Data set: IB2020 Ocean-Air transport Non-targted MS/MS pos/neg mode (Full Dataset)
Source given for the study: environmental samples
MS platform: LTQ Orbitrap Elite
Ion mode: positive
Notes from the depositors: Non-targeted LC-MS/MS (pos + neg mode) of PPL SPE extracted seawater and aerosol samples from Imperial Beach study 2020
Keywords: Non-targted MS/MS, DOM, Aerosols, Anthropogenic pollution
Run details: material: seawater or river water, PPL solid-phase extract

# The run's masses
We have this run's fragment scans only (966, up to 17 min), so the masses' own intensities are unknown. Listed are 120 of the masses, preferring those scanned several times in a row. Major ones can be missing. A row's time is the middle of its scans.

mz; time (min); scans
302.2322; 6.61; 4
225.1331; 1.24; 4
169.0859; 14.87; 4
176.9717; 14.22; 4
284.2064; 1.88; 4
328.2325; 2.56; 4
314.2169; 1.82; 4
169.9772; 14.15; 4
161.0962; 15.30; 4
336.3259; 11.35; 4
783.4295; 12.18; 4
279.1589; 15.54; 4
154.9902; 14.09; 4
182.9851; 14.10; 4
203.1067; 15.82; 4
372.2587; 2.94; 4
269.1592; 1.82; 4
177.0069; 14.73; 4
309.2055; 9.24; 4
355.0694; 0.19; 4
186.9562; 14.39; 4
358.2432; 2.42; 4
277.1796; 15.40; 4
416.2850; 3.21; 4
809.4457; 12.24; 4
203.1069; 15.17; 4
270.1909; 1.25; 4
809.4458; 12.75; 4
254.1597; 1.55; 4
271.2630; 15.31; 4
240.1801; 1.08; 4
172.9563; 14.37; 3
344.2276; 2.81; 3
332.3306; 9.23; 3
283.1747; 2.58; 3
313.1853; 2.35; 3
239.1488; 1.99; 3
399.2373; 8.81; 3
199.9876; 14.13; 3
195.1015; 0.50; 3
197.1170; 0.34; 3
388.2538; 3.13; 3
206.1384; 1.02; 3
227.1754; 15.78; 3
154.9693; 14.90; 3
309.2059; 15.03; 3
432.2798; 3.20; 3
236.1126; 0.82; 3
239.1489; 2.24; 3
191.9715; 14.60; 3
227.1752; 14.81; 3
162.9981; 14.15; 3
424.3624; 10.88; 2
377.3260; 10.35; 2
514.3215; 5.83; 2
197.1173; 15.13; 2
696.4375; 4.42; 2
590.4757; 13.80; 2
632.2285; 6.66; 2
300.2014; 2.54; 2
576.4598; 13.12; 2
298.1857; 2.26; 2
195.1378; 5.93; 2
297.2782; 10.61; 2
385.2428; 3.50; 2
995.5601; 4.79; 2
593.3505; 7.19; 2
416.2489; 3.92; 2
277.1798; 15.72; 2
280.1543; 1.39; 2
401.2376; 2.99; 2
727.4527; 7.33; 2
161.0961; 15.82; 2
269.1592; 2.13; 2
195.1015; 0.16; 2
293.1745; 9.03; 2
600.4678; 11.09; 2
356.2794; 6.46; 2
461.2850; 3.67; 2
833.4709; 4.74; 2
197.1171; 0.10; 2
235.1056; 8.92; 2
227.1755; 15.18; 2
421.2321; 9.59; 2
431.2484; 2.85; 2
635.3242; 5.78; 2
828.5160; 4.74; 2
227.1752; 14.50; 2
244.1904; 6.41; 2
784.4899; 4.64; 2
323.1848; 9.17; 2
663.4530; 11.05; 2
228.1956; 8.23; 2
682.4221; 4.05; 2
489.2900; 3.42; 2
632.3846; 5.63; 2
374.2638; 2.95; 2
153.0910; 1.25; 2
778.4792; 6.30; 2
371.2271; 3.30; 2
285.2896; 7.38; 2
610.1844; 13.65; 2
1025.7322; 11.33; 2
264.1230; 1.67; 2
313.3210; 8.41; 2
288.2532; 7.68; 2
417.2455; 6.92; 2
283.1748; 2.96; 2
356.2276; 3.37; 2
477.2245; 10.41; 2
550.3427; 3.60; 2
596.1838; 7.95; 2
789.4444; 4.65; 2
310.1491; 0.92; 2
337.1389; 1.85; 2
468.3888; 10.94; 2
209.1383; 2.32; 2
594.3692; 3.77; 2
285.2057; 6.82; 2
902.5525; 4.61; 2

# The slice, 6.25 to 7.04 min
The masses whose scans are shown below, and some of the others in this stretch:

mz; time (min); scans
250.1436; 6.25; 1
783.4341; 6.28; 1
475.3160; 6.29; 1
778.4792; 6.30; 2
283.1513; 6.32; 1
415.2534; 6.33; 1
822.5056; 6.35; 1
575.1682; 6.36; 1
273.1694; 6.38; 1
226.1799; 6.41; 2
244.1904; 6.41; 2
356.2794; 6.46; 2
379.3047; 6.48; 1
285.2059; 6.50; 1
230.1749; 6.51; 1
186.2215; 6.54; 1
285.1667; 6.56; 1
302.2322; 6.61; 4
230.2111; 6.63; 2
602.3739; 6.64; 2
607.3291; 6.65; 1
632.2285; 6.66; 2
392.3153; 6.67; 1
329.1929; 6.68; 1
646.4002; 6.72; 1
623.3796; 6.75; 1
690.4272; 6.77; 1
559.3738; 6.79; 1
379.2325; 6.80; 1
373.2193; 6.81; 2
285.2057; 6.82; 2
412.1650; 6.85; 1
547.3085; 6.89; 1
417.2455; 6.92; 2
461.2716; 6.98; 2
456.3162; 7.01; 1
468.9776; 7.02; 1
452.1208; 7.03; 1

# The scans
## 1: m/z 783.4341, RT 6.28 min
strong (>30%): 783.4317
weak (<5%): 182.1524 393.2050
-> The ion is C35H68NaO17+. Another ion of the same compound would help confirm this.

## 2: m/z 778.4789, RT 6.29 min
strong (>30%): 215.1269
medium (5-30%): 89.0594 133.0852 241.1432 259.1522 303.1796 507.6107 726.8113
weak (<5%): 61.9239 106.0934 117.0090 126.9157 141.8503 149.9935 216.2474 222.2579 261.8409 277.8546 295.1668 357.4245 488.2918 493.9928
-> C35H72NO17+; most likely C35H68O17 as [M+NH4]+. No structure assigned.
Assigned peaks:
- 89.0594 C4H9O2+
- 133.0852 C6H13O3+
- 215.1269 C11H19O4+
- 259.1522 C13H23O5+
- 295.1668 C20H23O2+
- 303.1796 C15H27O6+
Structure candidates for C35H68O17 [M+NH4]+, most likely first:
- 0.22 O=C(O)CCCCCCCC(=O)OCCOCCOCCOCCOCCOCCOCCOCCOCCOCCOCCOCCOCCO (in silico)
- 0.78 not listed

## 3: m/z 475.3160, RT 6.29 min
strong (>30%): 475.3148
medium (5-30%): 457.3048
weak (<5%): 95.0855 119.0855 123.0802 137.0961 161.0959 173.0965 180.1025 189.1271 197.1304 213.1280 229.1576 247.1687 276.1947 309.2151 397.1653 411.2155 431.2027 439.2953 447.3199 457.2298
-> The ion is C27H43N2O5+.
Assigned peaks:
- 95.0855 C7H11+
- 119.0855 C9H11+
- 123.0802 C8H11O+
- 137.0961 C9H13O+
- 161.0959 C11H13O+
- 189.1271 C13H17O+
- 229.1576 C16H21O+
- 247.1687 C16H23O2+
- 276.1947 C17H26NO2+ (loss of C10H17NO3)
- 309.2151 C17H29N2O3+ (loss of C10H14O2)
- 447.3199 C26H43N2O4+ (loss of CO)
- 457.3048 C27H41N2O4+ (loss of H2O)
- 475.3148 C27H43N2O5+ (precursor)

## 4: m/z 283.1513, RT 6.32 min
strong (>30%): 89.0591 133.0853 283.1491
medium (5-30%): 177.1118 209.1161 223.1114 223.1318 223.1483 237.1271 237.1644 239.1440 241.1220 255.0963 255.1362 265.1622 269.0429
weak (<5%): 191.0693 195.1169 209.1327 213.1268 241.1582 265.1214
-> Tentative composition C13H24NaO5+. The call may need more than this one scan.
Assigned peaks:
- 89.0591 C4H9O2+ (loss of C9H15NaO3)
- 133.0853 C6H13O3+ (loss of C7H11NaO2)
- 177.1118 C8H17O4+ (loss of C5H7NaO)
- 209.1161 C12H17O3+
- 223.1318 C13H19O3+
- 283.1491 C13H24NaO5+ (precursor)

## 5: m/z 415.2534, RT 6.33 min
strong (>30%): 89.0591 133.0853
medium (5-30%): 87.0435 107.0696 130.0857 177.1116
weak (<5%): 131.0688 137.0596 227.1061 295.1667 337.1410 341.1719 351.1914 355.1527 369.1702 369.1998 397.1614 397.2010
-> Tentatively Nonaethylene glycol, OCCOCCOCCOCCOCCOCCOCCOCCOCCO (C18H38O10, [M+H]+).
Assigned peaks:
- 87.0435 C4H7O2+
- 89.0591 C4H9O2+
- 107.0696 C4H11O3+
- 133.0853 C6H13O3+
- 177.1116 C8H17O4+
Structure candidates for C18H38O10 [M+H]+, most likely first:
- 0.58 Nonaethylene glycol, OCCOCCOCCOCCOCCOCCOCCOCCOCCO
- 0.42 not listed

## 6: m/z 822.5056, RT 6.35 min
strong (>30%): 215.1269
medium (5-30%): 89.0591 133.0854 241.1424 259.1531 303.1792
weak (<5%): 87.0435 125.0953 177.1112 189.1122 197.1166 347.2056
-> C37H76NO18+; most likely C37H72O18 as [M+NH4]+. No structure assigned.
Assigned peaks:
- 89.0591 C4H9O2+
- 133.0854 C6H13O3+
- 215.1269 C11H19O4+
- 241.1424 C13H21O4+
- 259.1531 C13H23O5+
- 303.1792 C15H27O6+
Structure candidates for C37H72O18 [M+NH4]+, most likely first:
- 0.17 O=C(O)CCCCCCCC(=O)OCCOCCOCCOCCOCCOCCOCCOCCOCCOCCOCCOCCOCCOCCO (in silico)
- 0.83 not listed

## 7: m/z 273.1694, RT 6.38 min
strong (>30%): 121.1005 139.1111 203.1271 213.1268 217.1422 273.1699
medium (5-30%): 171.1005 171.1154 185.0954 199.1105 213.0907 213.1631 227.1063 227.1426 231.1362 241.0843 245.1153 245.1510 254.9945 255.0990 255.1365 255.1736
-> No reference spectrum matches. Ranked ion formulas (unconfirmed): C14H25O5+, score 0.40. Low-mass fragments fit 171.1005 C9H15O3+, 139.1111 C9H15O+, 121.1005 C9H13+.

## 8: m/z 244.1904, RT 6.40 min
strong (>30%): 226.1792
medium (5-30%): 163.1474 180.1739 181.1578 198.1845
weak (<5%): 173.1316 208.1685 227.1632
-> C13H26NO3+; most likely C13H25NO3 as [M+H]+. No structure assigned.
Assigned peaks:
- 163.1474 C12H19+
- 180.1739 C12H22N+ (loss of CH2O2 + H2O)
- 181.1578 C12H21O+ (loss of CH5NO2)
- 198.1845 C12H24NO+ (loss of CH2O2)
- 208.1685 C13H22NO+ (loss of 2 H2O)
- 226.1792 C13H24NO2+ (loss of H2O)
Structure candidates for C13H25NO3 [M+H]+, most likely first:
- 0.21 13-amino-13-oxotridecanoic acid, NC(=O)CCCCCCCCCCCC(=O)O (in silico)
- 0.79 not listed

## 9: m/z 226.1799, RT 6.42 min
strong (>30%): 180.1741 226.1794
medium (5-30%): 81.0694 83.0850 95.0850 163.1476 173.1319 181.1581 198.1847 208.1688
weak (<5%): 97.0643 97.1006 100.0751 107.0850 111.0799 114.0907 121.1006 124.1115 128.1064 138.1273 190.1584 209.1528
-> Appears at about the same time as scan 8, and the two masses fit one molecule, C13H25NO3, as [M+H]+ there and [M+H-H2O]+ here. That would make the ion C13H24NO2+.
Assigned peaks:
- 81.0694 C6H9+ (loss of C7H15NO2)
- 83.0850 C6H11+ (loss of C7H13NO2)
- 95.0850 C7H11+ (loss of C6H13NO2)
- 97.0643 C6H9O+ (loss of C7H15NO)
- 97.1006 C7H13+ (loss of C6H11NO2)
- 100.0751 C5H10NO+ (loss of C8H14O)
- 107.0850 C8H11+ (loss of C5H13NO2)
- 111.0799 C7H11O+ (loss of C6H13NO)
- 114.0907 C6H12NO+ (loss of C7H12O)
- 121.1006 C9H13+ (loss of C4H11NO2)
- 124.1115 C8H14N+ (loss of C5H10O2)
- 128.1064 C7H14NO+ (loss of C6H10O)
- 138.1273 C9H16N+ (loss of C4H8O2)
- 163.1476 C12H19+ (loss of CH5NO2)
- 173.1319 C13H17+ (loss of 2 H2O + NH3)
- 180.1741 C12H22N+ (loss of CH2O2)
- 181.1581 C12H21O+ (loss of CH3NO)
- 190.1584 C13H20N+ (loss of 2 H2O)
- 198.1847 C12H24NO+ (loss of CO)
- 208.1688 C13H22NO+ (loss of H2O)
- 209.1528 C13H21O2+ (loss of NH3)
- 226.1794 C13H24NO2+ (precursor)

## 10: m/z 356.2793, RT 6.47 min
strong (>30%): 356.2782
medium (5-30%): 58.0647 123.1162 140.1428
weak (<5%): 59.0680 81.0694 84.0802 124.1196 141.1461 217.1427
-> The ion is C20H38NO4+.
Assigned peaks:
- 58.0647 C3H8N+
- 81.0694 C6H9+
- 84.0802 C5H10N+
- 123.1162 C9H15+
- 140.1428 C9H18N+
- 217.1427 C11H21O4+ (loss of C9H17N)
- 356.2782 C20H38NO4+ (precursor)

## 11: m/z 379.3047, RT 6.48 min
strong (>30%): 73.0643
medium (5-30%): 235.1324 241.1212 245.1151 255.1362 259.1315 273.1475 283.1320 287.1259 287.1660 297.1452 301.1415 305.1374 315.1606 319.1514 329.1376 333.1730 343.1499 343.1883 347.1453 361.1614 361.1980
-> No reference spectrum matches. Formula: undetermined. Low-mass fragments fit 73.0643 C4H9O+.

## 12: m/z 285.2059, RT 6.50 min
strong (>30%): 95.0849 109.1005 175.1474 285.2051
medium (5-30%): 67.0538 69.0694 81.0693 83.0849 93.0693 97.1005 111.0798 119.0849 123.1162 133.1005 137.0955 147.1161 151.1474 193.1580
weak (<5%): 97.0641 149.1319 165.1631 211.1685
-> The ion is C16H29O4+.
Assigned peaks:
- 67.0538 C5H7+
- 69.0694 C5H9+
- 81.0693 C6H9+
- 83.0849 C6H11+
- 93.0693 C7H9+ (loss of C9H20O4)
- 95.0849 C7H11+ (loss of C9H18O4)
- 97.0641 C6H9O+ (loss of C10H20O3)
- 97.1005 C7H13+ (loss of C9H16O4)
- 109.1005 C8H13+ (loss of C8H16O4)
- 111.0798 C7H11O+ (loss of C9H18O3)
- 119.0849 C9H11+
- 123.1162 C9H15+ (loss of C7H14O4)
- 133.1005 C10H13+
- 137.0955 C9H13O+ (loss of C7H16O3)
- 147.1161 C11H15+
- 149.1319 C11H17+ (loss of C5H12O4)
- 151.1474 C11H19+ (loss of C5H10O4)
- 165.1631 C12H21+ (loss of C4H8O4)
- 175.1474 C13H19+
- 193.1580 C13H21O+ (loss of C3H8O3)
- 211.1685 C13H23O2+ (loss of C3H6O2)
- 285.2051 C16H29O4+ (precursor)

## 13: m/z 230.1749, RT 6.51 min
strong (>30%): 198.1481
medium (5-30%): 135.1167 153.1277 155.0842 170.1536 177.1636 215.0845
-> The ion is C12H24NO3+.
Assigned peaks:
- 135.1167 C10H15+
- 170.1536 C10H20NO+ (loss of C2H4O2)
- 198.1481 C11H20NO2+ (loss of CH4O)

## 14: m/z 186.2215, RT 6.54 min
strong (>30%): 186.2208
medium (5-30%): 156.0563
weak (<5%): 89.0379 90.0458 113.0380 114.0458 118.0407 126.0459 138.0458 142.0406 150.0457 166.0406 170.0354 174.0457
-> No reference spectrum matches. Formula: undetermined.

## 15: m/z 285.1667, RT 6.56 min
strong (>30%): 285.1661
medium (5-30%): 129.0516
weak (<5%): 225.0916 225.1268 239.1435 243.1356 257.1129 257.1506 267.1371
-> C13H26NaO5+; most likely C13H26O5 as [M+Na]+. No structure assigned.
Assigned peaks:
- 129.0516 C4H10NaO3+ (loss of C9H16O2)
- 285.1661 C13H26NaO5+ (precursor)

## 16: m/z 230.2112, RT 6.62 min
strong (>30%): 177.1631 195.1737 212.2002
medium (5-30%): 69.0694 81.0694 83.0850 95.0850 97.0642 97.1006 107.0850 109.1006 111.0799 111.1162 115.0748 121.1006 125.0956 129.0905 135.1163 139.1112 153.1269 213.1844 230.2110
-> The ion is C13H28NO2+. Likely class: Fatty Acyls.
Assigned peaks:
- 69.0694 C5H9+ (loss of C8H19NO2)
- 81.0694 C6H9+
- 83.0850 C6H11+ (loss of C7H17NO2)
- 95.0850 C7H11+
- 97.0642 C6H9O+
- 97.1006 C7H13+ (loss of C6H15NO2)
- 107.0850 C8H11+
- 109.1006 C8H13+
- 111.0799 C7H11O+
- 111.1162 C8H15+ (loss of C5H13NO2)
- 115.0748 C6H11O2+ (loss of C7H17N)
- 121.1006 C9H13+
- 125.0956 C8H13O+
- 129.0905 C7H13O2+ (loss of C6H15N)
- 135.1163 C10H15+
- 153.1269 C10H17O+
- 177.1631 C13H21+ (loss of 2 H2O + NH3)
- 195.1737 C13H23O+ (loss of H2O + NH3)
- 212.2002 C13H26NO+ (loss of H2O)
- 213.1844 C13H25O2+ (loss of NH3)
- 230.2110 C13H28NO2+ (precursor)

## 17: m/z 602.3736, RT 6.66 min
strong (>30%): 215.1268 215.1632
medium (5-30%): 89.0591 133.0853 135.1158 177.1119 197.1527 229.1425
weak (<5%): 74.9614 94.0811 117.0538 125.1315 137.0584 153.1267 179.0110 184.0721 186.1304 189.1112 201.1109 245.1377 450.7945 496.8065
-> C27H56NO13+; most likely C27H52O13 as [M+NH4]+. No structure assigned.
Assigned peaks:
- 89.0591 C4H9O2+
- 117.0538 C5H9O3+
- 133.0853 C6H13O3+
- 135.1158 C10H15+
- 153.1267 C10H17O+
- 177.1119 C8H17O4+
- 197.1527 C12H21O2+
- 215.1268 C11H19O4+
- 215.1632 C12H23O3+
- 229.1425 C12H21O4+
Structure candidates for C27H52O13 [M+NH4]+, most likely first:
- 0.16 O=C(O)CCCCCCCC(=O)OCCOCCOCCOCCOCCOCCOCCOCCOCCO (in silico)
- 0.09 C#CCOCCOCCOCCOCCOCCOCCOCCOCCOCCOCCOCCOCCO
- 0.75 not listed

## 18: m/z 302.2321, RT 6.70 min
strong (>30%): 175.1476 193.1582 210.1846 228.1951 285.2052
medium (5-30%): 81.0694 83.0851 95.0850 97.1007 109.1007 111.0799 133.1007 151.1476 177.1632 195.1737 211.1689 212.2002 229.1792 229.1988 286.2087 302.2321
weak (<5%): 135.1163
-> The ion is C16H32NO4+.
Assigned peaks:
- 81.0694 C6H9+
- 83.0851 C6H11+
- 95.0850 C7H11+
- 97.1007 C7H13+
- 109.1007 C8H13+ (loss of C8H19NO4)
- 111.0799 C7H11O+ (loss of C9H21NO3)
- 133.1007 C10H13+
- 135.1163 C10H15+
- 151.1476 C11H19+ (loss of C5H13NO4)
- 175.1476 C13H19+
- 177.1632 C13H21+
- 193.1582 C13H21O+
- 195.1737 C13H23O+ (loss of C3H9NO3)
- 210.1846 C13H24NO+ (loss of C3H8O3)
- 211.1689 C13H23O2+ (loss of C3H9NO2)
- 212.2002 C13H26NO+ (loss of C3H6O3)
- 228.1951 C13H26NO2+ (loss of C3H6O2)
- 229.1792 C13H25O3+ (loss of C3H7NO)
- 285.2052 C16H29O4+ (loss of NH3)
- 302.2321 C16H32NO4+ (precursor)

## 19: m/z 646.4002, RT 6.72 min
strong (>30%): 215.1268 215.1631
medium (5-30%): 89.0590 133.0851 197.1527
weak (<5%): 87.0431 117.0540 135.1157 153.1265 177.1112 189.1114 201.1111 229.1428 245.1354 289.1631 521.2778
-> C29H60NO14+; most likely C29H56O14 as [M+NH4]+. No structure assigned.
Assigned peaks:
- 89.0590 C4H9O2+
- 133.0851 C6H13O3+
- 177.1112 C8H17O4+
- 197.1527 C12H21O2+
- 215.1268 C11H19O4+
- 215.1631 C12H23O3+
- 521.2778 C21H45O14+ (loss of C8H15N)
Structure candidates for C29H56O14 [M+NH4]+, most likely first:
- 0.08 COC(=O)CCCCCCC(=O)OCCOCCOCCOCCOCCOCCOCCOCCOCCOCCO (in silico)
- 0.04 O=C(O)CCCCCCCC(=O)OCCOCCOCCOCCOCCOCCOCCOCCOCCOCCO (in silico)
- 0.88 not listed

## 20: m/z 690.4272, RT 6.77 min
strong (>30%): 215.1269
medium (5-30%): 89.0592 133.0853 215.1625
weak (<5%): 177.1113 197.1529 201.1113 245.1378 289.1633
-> C31H64NO15+; most likely C31H60O15 as [M+NH4]+. No structure assigned. Likely class: Fatty Acyls.
Assigned peaks:
- 89.0592 C4H9O2+
- 133.0853 C6H13O3+
- 201.1113 C10H17O4+
- 215.1269 C11H19O4+
- 215.1625 C12H23O3+
Structure candidates for C31H60O15 [M+NH4]+, most likely first:
- 0.16 COC(=O)CCCCCCC(=O)OCCOCCOCCOCCOCCOCCOCCOCCOCCOCCOCCO (in silico)
- 0.84 not listed

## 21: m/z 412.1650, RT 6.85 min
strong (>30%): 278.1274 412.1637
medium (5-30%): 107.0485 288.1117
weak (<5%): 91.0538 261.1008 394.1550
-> [M+H]+ of Coelenteramide (C25H21N3O3); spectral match. c1(-c2ccc(O)cc2)cnc(NC(=O)Cc2ccc(O)cc2)c(Cc2ccccc2)n1.
Assigned peaks:
- 91.0538 C7H7+ benzyl/tropylium
- 107.0485 C7H7O+ hydroxybenzyl
- 261.1008 C17H13N2O+ (loss of C8H9NO2)
- 278.1274 C17H16N3O+ (loss of C8H6O2)
- 288.1117 C18H14N3O+ (loss of C7H8O2)
- 412.1637 C25H22N3O3+ (precursor)

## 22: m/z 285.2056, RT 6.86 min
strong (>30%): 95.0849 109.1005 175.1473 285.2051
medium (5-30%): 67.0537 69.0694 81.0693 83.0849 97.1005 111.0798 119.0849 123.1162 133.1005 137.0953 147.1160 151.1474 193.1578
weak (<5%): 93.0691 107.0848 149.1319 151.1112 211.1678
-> The ion is C16H29O4+.
Assigned peaks:
- 67.0537 C5H7+
- 69.0694 C5H9+
- 81.0693 C6H9+
- 83.0849 C6H11+
- 93.0691 C7H9+ (loss of C9H20O4)
- 95.0849 C7H11+ (loss of C9H18O4)
- 97.1005 C7H13+ (loss of C9H16O4)
- 107.0848 C8H11+ (loss of C8H18O4)
- 109.1005 C8H13+ (loss of C8H16O4)
- 111.0798 C7H11O+ (loss of C9H18O3)
- 119.0849 C9H11+
- 123.1162 C9H15+ (loss of C7H14O4)
- 133.1005 C10H13+
- 137.0953 C9H13O+ (loss of C7H16O3)
- 147.1160 C11H15+
- 149.1319 C11H17+ (loss of C5H12O4)
- 151.1112 C10H15O+ (loss of C6H14O3)
- 151.1474 C11H19+ (loss of C5H10O4)
- 175.1473 C13H19+
- 193.1578 C13H21O+ (loss of C3H8O3)
- 211.1678 C13H23O2+ (loss of C3H6O2)
- 285.2051 C16H29O4+ (precursor)

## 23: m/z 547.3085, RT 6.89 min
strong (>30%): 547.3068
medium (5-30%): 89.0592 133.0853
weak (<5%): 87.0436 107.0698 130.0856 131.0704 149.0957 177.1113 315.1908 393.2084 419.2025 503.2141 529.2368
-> C25H48NaO11+; most likely C25H48O11 as [M+Na]+. No structure assigned. Another ion of the same compound would help confirm this.
Assigned peaks:
- 87.0436 C4H7O2+
- 89.0592 C4H9O2+
- 107.0698 C4H11O3+
- 131.0704 C6H11O3+
- 133.0853 C6H13O3+
- 149.0957 C10H13O+
- 177.1113 C8H17O4+
- 547.3068 C25H48NaO11+ (precursor)

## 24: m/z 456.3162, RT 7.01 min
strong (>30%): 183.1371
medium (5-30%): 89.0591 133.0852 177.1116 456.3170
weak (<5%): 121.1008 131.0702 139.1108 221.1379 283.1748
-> C21H46NO9+; most likely C21H42O9 as [M+NH4]+. No structure assigned. Likely class: Fatty Acyls.
Assigned peaks:
- 89.0591 C4H9O2+
- 133.0852 C6H13O3+
- 139.1108 C9H15O+
- 177.1116 C8H17O4+
- 183.1371 C11H19O2+
- 456.3170 C21H46NO9+ (precursor)

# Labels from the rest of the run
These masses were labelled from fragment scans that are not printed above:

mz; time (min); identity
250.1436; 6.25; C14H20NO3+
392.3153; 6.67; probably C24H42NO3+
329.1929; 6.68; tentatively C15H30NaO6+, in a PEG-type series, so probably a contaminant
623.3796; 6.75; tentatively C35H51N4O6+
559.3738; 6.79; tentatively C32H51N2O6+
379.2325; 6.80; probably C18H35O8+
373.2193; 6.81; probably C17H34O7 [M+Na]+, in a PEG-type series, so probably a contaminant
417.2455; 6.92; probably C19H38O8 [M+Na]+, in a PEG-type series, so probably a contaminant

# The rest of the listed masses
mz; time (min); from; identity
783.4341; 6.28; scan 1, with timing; probably [M+Na]+ of the molecule that gives 778.4792 (C35H68O17), in a PEG-type series, so probably a contaminant
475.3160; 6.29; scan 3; C27H43N2O5+
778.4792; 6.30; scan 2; probably C35H68O17 [M+NH4]+, in a PEG-type series, so probably a contaminant
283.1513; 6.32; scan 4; tentatively C13H24NaO5+
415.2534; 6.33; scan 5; tentatively Nonaethylene glycol, C18H38O10 [M+H]+, usually a lab contaminant
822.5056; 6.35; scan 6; probably C37H72O18 [M+NH4]+, in a PEG-type series, so probably a contaminant
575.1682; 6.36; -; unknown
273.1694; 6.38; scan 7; unknown
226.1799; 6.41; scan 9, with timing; probably [M+H-H2O]+ of the molecule that gives 244.1904 (C13H25NO3)
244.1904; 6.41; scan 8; probably C13H25NO3 [M+H]+
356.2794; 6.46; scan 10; C20H38NO4+
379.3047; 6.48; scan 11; unknown
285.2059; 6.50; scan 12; C16H29O4+
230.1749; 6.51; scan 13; C12H24NO3+
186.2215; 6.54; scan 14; unknown
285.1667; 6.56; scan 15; probably C13H26O5 [M+Na]+, in a PEG-type series, so probably a contaminant
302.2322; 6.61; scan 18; C16H32NO4+
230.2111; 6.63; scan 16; C13H28NO2+
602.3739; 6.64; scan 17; probably C27H52O13 [M+NH4]+, in a PEG-type series, so probably a contaminant
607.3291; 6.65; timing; probably [M+Na]+ of the molecule that gives 602.3739 (C27H52O13), in a PEG-type series, so probably a contaminant
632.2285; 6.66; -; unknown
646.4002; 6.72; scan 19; probably C29H56O14 [M+NH4]+, in a PEG-type series, so probably a contaminant
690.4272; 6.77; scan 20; probably C31H60O15 [M+NH4]+, in a PEG-type series, so probably a contaminant
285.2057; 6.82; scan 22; C16H29O4+
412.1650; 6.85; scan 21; putatively Coelenteramide, C25H21N3O3 [M+H]+
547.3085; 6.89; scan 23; probably C25H48O11 [M+Na]+
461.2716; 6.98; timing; probably [M+Na]+ of the molecule that gives 456.3162 (C21H42O9)
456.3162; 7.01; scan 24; probably C21H42O9 [M+NH4]+
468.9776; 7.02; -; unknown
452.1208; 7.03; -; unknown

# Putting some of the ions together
- At 6.30 min, 2 masses probably come from one molecule, C35H68O17, in a PEG-type series, so probably a contaminant: 778.4792 [M+NH4]+ and 783.4341 [M+Na]+.
- At 6.41 min, 2 masses probably come from one molecule, C13H25NO3: 244.1904 [M+H]+ and 226.1799 [M+H-H2O]+.
- At 6.64 min, 2 masses probably come from one molecule, C27H52O13, in a PEG-type series, so probably a contaminant: 602.3739 [M+NH4]+ and 607.3291 [M+Na]+.
- At 7.01 min, 2 masses probably come from one molecule, C21H42O9: 456.3162 [M+NH4]+ and 461.2716 [M+Na]+.